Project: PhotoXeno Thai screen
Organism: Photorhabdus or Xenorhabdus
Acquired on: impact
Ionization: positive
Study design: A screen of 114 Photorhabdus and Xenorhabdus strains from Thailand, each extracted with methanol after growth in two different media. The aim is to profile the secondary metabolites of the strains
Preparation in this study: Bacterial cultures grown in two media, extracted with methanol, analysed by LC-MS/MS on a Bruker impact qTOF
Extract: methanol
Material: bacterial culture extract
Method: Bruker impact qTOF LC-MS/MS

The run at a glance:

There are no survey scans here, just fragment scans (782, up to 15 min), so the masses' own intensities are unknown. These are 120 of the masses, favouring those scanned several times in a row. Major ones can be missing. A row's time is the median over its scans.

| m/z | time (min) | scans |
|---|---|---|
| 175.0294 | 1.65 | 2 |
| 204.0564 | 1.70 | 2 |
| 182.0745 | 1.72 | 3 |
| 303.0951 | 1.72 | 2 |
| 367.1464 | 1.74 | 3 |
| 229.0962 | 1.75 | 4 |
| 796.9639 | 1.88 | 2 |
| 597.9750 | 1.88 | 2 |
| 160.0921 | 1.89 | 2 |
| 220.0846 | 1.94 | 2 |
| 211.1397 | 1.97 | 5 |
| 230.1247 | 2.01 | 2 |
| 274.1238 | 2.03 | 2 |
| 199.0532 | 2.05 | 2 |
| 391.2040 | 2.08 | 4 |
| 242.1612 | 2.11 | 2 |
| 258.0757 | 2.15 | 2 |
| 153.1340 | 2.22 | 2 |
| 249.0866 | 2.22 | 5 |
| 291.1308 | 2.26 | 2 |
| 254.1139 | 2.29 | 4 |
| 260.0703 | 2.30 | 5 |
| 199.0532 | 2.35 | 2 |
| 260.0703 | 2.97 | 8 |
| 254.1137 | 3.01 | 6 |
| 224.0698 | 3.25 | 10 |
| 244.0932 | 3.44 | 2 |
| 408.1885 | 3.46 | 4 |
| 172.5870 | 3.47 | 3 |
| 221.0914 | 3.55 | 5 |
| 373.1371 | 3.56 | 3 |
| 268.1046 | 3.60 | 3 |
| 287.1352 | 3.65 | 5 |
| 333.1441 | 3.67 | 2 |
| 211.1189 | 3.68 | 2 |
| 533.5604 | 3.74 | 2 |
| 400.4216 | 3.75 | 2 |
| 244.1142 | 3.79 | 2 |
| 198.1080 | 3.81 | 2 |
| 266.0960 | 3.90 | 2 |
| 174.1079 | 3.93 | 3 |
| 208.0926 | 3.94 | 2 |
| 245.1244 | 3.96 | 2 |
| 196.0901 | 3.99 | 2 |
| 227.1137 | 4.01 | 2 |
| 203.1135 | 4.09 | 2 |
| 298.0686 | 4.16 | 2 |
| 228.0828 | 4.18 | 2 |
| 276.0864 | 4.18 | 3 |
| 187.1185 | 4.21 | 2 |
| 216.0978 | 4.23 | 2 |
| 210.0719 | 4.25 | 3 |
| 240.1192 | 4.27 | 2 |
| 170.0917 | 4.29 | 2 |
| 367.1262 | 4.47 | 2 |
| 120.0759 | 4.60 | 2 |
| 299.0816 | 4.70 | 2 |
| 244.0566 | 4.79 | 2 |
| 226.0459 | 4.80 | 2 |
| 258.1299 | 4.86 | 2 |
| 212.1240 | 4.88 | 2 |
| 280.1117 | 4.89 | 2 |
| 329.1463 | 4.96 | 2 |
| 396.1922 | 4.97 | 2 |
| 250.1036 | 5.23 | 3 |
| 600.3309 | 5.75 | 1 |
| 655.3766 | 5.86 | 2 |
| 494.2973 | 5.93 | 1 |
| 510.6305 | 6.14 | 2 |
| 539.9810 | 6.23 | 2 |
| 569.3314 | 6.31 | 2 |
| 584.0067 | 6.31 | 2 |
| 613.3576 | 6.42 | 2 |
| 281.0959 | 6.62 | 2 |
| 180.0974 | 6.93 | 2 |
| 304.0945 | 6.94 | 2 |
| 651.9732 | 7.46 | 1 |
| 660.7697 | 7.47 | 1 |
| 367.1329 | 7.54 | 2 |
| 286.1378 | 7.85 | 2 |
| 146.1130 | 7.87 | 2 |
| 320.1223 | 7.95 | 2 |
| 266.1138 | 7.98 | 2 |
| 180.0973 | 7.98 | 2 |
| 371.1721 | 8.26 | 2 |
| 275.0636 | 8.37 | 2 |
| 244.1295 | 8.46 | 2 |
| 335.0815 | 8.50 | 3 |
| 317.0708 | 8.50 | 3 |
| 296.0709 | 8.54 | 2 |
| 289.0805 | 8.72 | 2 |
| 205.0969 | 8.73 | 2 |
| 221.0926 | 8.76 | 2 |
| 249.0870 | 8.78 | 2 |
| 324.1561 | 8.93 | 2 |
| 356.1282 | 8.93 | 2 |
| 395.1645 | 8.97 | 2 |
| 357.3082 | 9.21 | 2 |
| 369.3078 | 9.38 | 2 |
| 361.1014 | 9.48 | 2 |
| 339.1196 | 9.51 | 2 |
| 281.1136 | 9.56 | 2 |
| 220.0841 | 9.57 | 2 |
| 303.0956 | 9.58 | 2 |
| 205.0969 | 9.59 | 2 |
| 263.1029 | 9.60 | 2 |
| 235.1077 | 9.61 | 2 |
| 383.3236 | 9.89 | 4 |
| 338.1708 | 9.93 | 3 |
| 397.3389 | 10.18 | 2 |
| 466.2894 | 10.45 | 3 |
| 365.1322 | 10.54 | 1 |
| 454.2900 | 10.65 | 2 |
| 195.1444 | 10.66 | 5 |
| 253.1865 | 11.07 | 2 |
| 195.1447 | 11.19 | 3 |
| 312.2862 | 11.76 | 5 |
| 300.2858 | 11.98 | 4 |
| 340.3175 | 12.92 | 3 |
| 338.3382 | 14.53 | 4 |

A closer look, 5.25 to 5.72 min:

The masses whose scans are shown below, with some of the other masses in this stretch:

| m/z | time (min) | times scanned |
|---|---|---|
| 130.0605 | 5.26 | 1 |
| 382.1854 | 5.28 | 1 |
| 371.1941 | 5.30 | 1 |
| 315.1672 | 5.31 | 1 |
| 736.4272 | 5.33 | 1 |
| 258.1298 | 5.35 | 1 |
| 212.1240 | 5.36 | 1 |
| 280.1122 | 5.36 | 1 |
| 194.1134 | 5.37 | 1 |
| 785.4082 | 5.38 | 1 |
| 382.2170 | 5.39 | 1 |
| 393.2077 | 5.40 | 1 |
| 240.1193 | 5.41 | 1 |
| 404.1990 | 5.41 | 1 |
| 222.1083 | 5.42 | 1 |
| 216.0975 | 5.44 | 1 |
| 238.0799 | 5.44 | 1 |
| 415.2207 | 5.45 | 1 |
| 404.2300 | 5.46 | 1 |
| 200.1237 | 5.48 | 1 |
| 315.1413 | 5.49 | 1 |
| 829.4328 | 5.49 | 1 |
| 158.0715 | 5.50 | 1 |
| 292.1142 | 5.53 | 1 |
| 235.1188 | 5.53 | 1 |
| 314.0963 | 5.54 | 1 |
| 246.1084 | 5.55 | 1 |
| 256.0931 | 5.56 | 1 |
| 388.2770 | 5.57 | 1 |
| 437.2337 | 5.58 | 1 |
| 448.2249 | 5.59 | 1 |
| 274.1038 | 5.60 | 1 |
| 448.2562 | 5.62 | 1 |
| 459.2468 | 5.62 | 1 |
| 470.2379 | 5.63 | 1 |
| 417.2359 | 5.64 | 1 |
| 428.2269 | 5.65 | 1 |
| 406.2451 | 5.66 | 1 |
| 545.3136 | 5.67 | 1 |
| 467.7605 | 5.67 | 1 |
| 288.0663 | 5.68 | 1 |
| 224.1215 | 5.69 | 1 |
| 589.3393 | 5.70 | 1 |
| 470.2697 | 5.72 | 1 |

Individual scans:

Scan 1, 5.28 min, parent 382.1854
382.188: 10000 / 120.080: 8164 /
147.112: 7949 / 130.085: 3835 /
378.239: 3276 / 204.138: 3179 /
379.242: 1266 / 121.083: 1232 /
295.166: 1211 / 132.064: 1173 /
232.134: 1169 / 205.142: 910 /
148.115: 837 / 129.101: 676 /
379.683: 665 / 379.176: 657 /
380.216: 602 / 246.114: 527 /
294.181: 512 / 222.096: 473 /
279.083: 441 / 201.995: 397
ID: Ion formula probably C19H28NO7+. This scan alone may not settle the call.
Peak assignments:
  120.080 C8H10N+
  130.085 C6H12NO2+
  132.064 C5H10NO3+
  201.995 C6H4NO7+
  204.138 C13H18NO+
  222.096 C8H16NO6+
  232.134 C14H18NO2+
  279.083 C14H15O6+

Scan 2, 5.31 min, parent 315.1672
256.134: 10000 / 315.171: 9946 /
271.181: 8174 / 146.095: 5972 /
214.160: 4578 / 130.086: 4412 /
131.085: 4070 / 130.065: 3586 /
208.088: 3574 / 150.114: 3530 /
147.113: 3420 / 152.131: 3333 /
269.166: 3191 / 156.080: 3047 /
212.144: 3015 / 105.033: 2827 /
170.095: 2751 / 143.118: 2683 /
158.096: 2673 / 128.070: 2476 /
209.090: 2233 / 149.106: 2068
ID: Best formula C18H22N2O3 as [M+H]+; not identified further.
Peak assignments:
  105.033 C7H5O+
  128.070 C6H10NO2+
  130.065 C9H8N+
  130.086 C6H12NO2+
  131.085 C10H11+
  143.118 C7H15N2O+
  146.095 C10H12N+
  147.113 C6H15N2O2+
  149.106 C9H13N2+
  156.080 C11H10N+
  158.096 C11H12N+
  170.095 C12H12N+
  209.090 C10H13N2O3+
  212.144 C15H18N+
  214.160 C15H20N+
  256.134 C16H18NO2+ loss of C2H5NO
  269.166 C17H21N2O+ loss of CH2O2
  271.181 C17H23N2O+ loss of CO2
  315.171 precursor

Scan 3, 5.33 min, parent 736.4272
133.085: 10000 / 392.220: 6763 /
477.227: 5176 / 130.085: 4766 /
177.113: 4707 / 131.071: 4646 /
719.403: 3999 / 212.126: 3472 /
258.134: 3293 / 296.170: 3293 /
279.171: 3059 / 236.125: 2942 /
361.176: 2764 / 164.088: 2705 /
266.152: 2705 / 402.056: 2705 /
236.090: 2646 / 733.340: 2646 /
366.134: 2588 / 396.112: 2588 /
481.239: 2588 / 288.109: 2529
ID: Precursor loses NH3 to 719.403. Candidate ion formulas, none certain: C45H58N3O6+ 0.16; C39H62NO12+ 0.08. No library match.

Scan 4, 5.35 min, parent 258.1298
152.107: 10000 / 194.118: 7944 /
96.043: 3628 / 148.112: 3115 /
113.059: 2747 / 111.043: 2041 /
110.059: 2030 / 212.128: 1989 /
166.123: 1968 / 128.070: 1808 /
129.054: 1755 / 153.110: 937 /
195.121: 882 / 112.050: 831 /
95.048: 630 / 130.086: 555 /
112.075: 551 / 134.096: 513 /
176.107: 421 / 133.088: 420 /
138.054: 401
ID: Ion C12H20NO5+, likely [M+H]+ of C12H19NO5; structure open.
Peak assignments:
  95.048 C6H7O+
  96.043 C5H6NO+
  110.059 C6H8NO+
  111.043 C6H7O2+
  112.075 C6H10NO+
  113.059 C6H9O2+
  128.070 C6H10NO2+
  129.054 C6H9O3+
  130.086 C6H12NO2+
  134.096 C9H12N+
  138.054 C7H8NO2+
  148.112 C10H14N+
  152.107 C9H14NO+
  166.123 C10H16NO+ loss of C2H4O4
  176.107 C11H14NO+
  194.118 C11H16NO2+ loss of CH2O2 + H2O
  212.128 C11H18NO3+ loss of CH2O2

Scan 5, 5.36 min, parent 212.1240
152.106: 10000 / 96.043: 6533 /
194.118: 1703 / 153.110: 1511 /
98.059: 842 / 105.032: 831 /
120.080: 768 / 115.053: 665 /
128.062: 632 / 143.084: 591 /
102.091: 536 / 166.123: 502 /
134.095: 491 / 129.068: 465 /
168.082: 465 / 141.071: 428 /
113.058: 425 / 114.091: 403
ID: Ion formula probably C11H18NO3+.
Peak assignments:
  96.043 C5H6NO+
  98.059 C5H8NO+
  102.091 C5H12NO+
  105.032 C7H5O+
  113.058 C6H9O2+ loss of C5H9NO
  114.091 C6H12NO+ loss of C5H6O2
  115.053 C9H7+
  120.080 C8H10N+ loss of C3H8O3
  129.068 C10H9+
  134.095 C9H12N+ loss of C2H6O3
  152.106 C9H14NO+ loss of C2H4O2
  166.123 C10H16NO+ loss of CH2O2
  194.118 C11H16NO2+ loss of H2O

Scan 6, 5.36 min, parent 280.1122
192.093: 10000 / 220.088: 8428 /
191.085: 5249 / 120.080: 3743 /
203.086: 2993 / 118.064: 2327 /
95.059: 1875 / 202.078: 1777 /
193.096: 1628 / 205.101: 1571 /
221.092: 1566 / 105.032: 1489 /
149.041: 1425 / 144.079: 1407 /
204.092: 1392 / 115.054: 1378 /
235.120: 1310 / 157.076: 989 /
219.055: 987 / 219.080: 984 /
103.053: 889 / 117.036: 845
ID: Elutes with scan 4, and together they fit one molecule, C12H19NO5, as [M+H]+ there and [M+Na]+ here. Going by this scan only: Likely calcium adduct ion: CaC17H20O+.

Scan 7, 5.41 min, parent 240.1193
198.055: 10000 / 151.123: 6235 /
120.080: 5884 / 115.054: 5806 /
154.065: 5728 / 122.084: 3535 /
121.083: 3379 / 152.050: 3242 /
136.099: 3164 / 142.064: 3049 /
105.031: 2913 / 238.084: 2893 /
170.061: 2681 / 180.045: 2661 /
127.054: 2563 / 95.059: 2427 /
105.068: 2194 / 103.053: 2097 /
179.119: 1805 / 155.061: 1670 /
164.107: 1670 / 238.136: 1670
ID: Ion formula probably C12H18NO4+. This ion alone may not settle the call.

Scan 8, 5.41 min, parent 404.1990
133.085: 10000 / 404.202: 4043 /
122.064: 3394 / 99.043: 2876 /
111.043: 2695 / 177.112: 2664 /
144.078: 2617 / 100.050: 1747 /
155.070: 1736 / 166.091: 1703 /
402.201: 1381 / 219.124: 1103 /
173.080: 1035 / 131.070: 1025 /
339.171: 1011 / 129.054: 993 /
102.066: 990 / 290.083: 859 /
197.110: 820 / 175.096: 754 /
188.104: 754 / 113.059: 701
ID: Candidate ion formulas, none certain: C21H30N3O3S+ 0.09. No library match.

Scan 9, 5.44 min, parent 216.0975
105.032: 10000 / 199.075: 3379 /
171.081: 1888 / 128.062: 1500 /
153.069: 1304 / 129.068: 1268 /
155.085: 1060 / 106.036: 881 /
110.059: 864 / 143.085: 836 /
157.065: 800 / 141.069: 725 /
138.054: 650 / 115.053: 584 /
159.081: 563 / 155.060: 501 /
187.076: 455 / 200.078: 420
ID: Composition C13H14NO2+; not identified further.
Peak assignments:
  105.032 C7H5O+
  110.059 C6H8NO+
  115.053 C9H7+
  129.068 C10H9+ loss of C3H5NO2
  138.054 C7H8NO2+ loss of C6H6
  141.069 C11H9+ loss of C2H5NO2
  143.085 C11H11+ loss of C2H3NO2
  153.069 C12H9+ loss of CH5NO2
  155.085 C12H11+ loss of CH3NO2
  157.065 C11H9O+ loss of C2H5NO
  159.081 C11H11O+ loss of C2H3NO
  171.081 C12H11O+ loss of CH3NO
  187.076 C12H11O2+ loss of CH3N
  199.075 C13H11O2+ loss of NH3

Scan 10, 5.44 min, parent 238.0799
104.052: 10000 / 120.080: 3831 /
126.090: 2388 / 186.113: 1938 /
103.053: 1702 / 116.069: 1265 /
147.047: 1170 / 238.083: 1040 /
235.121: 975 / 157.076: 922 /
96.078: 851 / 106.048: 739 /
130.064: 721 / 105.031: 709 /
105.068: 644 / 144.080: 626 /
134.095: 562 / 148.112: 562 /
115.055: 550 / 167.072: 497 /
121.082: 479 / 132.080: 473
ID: Composition C13H13NNaO2+; not identified further. This ion alone may not settle the call. Some main peaks are unassigned, so the spectrum may be mixed.

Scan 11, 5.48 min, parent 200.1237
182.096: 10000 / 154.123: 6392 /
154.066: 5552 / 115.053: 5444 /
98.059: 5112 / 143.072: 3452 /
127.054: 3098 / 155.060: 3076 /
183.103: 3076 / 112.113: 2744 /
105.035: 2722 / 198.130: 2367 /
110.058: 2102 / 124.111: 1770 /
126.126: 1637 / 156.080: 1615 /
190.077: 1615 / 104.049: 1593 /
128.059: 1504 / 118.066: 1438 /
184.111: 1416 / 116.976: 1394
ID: No confident formula. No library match.

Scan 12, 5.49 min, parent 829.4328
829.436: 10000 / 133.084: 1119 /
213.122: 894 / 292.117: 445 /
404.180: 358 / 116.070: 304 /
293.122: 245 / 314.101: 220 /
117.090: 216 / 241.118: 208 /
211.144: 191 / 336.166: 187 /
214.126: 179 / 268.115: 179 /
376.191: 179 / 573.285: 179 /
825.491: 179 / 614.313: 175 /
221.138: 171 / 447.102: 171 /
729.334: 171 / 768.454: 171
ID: Fragments with one fitting formula: 116.070 C5H10NO2+. No confident formula. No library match.

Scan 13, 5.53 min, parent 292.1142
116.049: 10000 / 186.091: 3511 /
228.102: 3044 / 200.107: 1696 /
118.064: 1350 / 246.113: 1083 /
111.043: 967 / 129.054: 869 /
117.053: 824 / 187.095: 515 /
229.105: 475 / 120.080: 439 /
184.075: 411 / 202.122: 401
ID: Ion C15H18NO5+, likely [M+H]+ of C15H17NO5; structure open. This scan alone may not settle the call.
Peak assignments:
  111.043 C6H7O2+
  116.049 C8H6N+
  118.064 C8H8N+
  120.080 C8H10N+
  129.054 C6H9O3+
  184.075 C12H10NO+
  186.091 C12H12NO+
  200.107 C13H14NO+ loss of C2H4O4
  202.122 C13H16NO+ loss of C2H2O4
  228.102 C14H14NO2+ loss of CH2O2 + H2O
  246.113 C14H16NO3+ loss of CH2O2

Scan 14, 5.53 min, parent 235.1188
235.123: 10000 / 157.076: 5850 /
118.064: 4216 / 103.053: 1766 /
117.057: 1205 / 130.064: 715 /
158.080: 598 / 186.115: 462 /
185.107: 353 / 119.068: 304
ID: Ion formula probably C16H15N2+.
Peak assignments:
  103.053 C8H7+
  118.064 C8H8N+
  130.064 C9H8N+
  157.076 C10H9N2+ loss of C6H6
  185.107 C12H13N2+ loss of C4H2
  235.123 precursor

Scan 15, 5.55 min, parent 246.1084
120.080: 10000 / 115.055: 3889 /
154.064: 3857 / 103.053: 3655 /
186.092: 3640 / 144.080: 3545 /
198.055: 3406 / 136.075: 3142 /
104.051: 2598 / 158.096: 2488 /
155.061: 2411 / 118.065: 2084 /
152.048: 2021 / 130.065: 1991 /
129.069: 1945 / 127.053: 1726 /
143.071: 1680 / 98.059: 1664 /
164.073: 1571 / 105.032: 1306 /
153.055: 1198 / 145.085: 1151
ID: Composition C12H17NNaO3+; not identified further. This scan alone may not settle the call.
Peak assignments:
  98.059 C5H8NO+
  104.051 C7H6N+
  115.055 C9H7+
  118.065 C8H8N+
  120.080 C8H10N+
  127.053 C10H7+
  129.069 C10H9+
  130.065 C9H8N+
  136.075 C8H10NO+
  143.071 C7H11O3+
  153.055 C8H9O3+ loss of C4H8NNa
  154.064 C11H8N+
  158.096 C11H12N+
  186.092 C12H12NO+

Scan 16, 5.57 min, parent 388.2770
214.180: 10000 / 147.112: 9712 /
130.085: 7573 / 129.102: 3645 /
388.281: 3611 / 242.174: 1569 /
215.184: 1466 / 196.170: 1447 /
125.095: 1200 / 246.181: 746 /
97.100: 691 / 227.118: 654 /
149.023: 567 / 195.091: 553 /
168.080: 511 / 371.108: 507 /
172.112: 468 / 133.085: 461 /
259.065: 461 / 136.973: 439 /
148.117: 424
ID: Ion C19H38N3O5+, likely [M+H]+ of C19H37N3O5; structure open. This scan alone may not settle the call.
Peak assignments:
  97.100 C7H13+
  125.095 C8H13O+
  129.102 C6H13N2O+
  130.085 C6H12NO2+
  147.112 C6H15N2O2+
  149.023 C8H5O3+
  168.080 C12H10N+
  172.112 C12H14N+
  195.091 C13H11N2+
  196.170 C12H22NO+
  214.180 C12H24NO2+
  242.174 C13H24NO3+
  388.281 precursor
Structure candidates for C19H37N3O5 [M+H]+, most likely first:
  CCCCCC(O)CC(=O)NC(C(=O)NC(CCCCN)C(=O)O)C(C)C (in silico): 14%
  other: 86%

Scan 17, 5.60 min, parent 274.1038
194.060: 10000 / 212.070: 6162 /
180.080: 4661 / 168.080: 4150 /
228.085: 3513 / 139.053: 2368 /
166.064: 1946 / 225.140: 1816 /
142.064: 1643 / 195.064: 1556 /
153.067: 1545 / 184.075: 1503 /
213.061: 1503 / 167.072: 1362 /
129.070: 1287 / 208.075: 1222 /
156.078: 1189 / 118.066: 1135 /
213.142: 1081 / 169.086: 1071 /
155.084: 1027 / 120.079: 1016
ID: Precursor loses C5H8O4 to 142.064. Candidate ion formulas, none certain: C15H16NO4+ 0.37. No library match.

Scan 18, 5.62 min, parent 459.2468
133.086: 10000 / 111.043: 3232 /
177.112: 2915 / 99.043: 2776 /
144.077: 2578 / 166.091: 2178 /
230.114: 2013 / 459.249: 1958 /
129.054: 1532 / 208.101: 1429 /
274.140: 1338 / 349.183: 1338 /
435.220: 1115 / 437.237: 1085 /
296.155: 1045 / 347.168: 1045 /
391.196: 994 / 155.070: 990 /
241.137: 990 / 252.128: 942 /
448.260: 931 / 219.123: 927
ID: Candidate ion formulas, none certain: C25H35N2O6+ 0.09. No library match.

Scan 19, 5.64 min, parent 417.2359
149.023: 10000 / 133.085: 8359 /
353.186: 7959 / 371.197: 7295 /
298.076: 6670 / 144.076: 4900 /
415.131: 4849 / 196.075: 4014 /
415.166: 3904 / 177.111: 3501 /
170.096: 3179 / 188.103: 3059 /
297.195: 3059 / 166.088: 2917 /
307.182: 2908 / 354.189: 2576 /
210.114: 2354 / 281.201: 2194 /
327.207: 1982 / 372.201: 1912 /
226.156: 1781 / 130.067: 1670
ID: Ion C23H33N2O5+, likely [M+H]+ of C23H32N2O5; structure open. This scan alone may not settle the call.
Peak assignments:
  149.023 C8H5O3+
  170.096 C12H12N+
  196.075 C13H10NO+
  226.156 C16H20N+
  281.201 C19H25N2+
  297.195 C19H25N2O+
  307.182 C20H23N2O+
  327.207 C20H27N2O2+ loss of C3H6O3
  353.186 C21H25N2O3+
  371.197 C21H27N2O4+ loss of C2H6O

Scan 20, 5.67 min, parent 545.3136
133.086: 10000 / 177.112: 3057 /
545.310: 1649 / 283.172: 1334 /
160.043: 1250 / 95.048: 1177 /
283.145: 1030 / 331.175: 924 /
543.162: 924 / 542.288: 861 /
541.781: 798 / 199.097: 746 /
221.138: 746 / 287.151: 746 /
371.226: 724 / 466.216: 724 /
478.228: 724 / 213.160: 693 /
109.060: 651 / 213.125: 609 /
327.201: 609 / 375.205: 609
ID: Ion formula probably C24H49O13+.
Peak assignments:
  95.048 C6H7O+
  133.086 C6H13O3+
  177.112 C8H17O4+
  199.097 C10H15O4+
  213.125 C15H17O+
  221.138 C10H21O5+
  283.145 C22H19+
  283.172 C12H27O7+
  327.201 C14H31O8+
  371.226 C16H35O9+
  545.310 precursor

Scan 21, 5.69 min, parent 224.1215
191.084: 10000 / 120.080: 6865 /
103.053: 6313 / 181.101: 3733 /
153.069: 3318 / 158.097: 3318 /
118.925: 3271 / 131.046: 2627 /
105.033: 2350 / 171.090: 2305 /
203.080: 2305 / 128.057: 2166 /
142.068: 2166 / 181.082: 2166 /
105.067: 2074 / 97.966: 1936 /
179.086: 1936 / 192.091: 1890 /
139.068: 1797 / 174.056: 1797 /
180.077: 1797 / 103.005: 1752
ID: No confident formula. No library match.

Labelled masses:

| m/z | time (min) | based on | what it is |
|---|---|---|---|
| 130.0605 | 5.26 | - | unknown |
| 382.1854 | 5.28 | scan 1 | tentatively C19H28NO7+ |
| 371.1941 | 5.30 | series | probably a PEG-type polymer or detergent, in a series with steps of C2H4O |
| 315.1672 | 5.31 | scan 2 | probably C18H22N2O3 [M+H]+ |
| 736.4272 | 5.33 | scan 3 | unknown |
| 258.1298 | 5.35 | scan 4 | probably C12H19NO5 [M+H]+ |
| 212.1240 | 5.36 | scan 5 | tentatively C11H18NO3+ |
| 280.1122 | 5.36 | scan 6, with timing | probably [M+Na]+ of the molecule that gives 258.1298 (C12H19NO5) |
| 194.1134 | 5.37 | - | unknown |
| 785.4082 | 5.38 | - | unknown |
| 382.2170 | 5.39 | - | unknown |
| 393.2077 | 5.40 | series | probably a PEG-type polymer or detergent, in a series with steps of C2H4O |
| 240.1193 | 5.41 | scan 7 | tentatively C12H18NO4+ |
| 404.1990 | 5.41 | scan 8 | unknown |
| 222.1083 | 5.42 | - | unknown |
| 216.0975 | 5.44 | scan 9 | C13H14NO2+ |
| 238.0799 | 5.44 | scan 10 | probably C13H13NNaO2+ (the spectrum may be mixed) |
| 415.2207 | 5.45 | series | probably a PEG-type polymer or detergent, in a series with steps of C2H4O |
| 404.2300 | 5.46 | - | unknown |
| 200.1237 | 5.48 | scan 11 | unknown |
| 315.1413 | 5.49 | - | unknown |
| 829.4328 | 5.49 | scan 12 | unknown |
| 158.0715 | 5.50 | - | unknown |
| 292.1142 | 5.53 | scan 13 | probably C15H17NO5 [M+H]+ |
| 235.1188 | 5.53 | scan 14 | tentatively C16H15N2+ |
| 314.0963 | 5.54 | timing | probably [M+Na]+ of the molecule that gives 292.1142 (C15H17NO5) |
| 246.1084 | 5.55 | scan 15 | probably C12H17NNaO3+ |
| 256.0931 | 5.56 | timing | probably [M+H-2H2O]+ of the molecule that gives 292.1142 (C15H17NO5) |
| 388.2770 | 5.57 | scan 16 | probably C19H37N3O5 [M+H]+ |
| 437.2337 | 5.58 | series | probably a PEG-type polymer or detergent, in a series with steps of C2H4O |
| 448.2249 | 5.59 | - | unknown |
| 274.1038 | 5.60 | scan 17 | unknown |
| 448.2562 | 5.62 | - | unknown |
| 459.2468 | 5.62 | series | probably a PEG-type polymer or detergent, in a series with steps of C2H4O |
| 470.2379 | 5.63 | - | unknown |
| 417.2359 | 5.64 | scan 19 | probably C23H32N2O5 [M+H]+ |
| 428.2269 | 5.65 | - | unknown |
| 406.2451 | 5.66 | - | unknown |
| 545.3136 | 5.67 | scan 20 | tentatively C24H49O13+, in a PEG-type series, so probably a contaminant |
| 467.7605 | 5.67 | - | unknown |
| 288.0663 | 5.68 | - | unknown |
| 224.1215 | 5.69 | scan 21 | unknown |
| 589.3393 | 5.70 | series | probably a PEG-type polymer or detergent, in a series with steps of C2H4O |
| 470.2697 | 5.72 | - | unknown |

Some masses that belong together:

- At 5.35 min, 2 masses probably come from one molecule, C12H19NO5: 258.1298 [M+H]+ and 280.1122 [M+Na]+.
- At 5.53 min, 3 masses probably come from one molecule, C15H17NO5: 292.1142 [M+H]+, 314.0963 [M+Na]+ and 256.0931 [M+H-2H2O]+.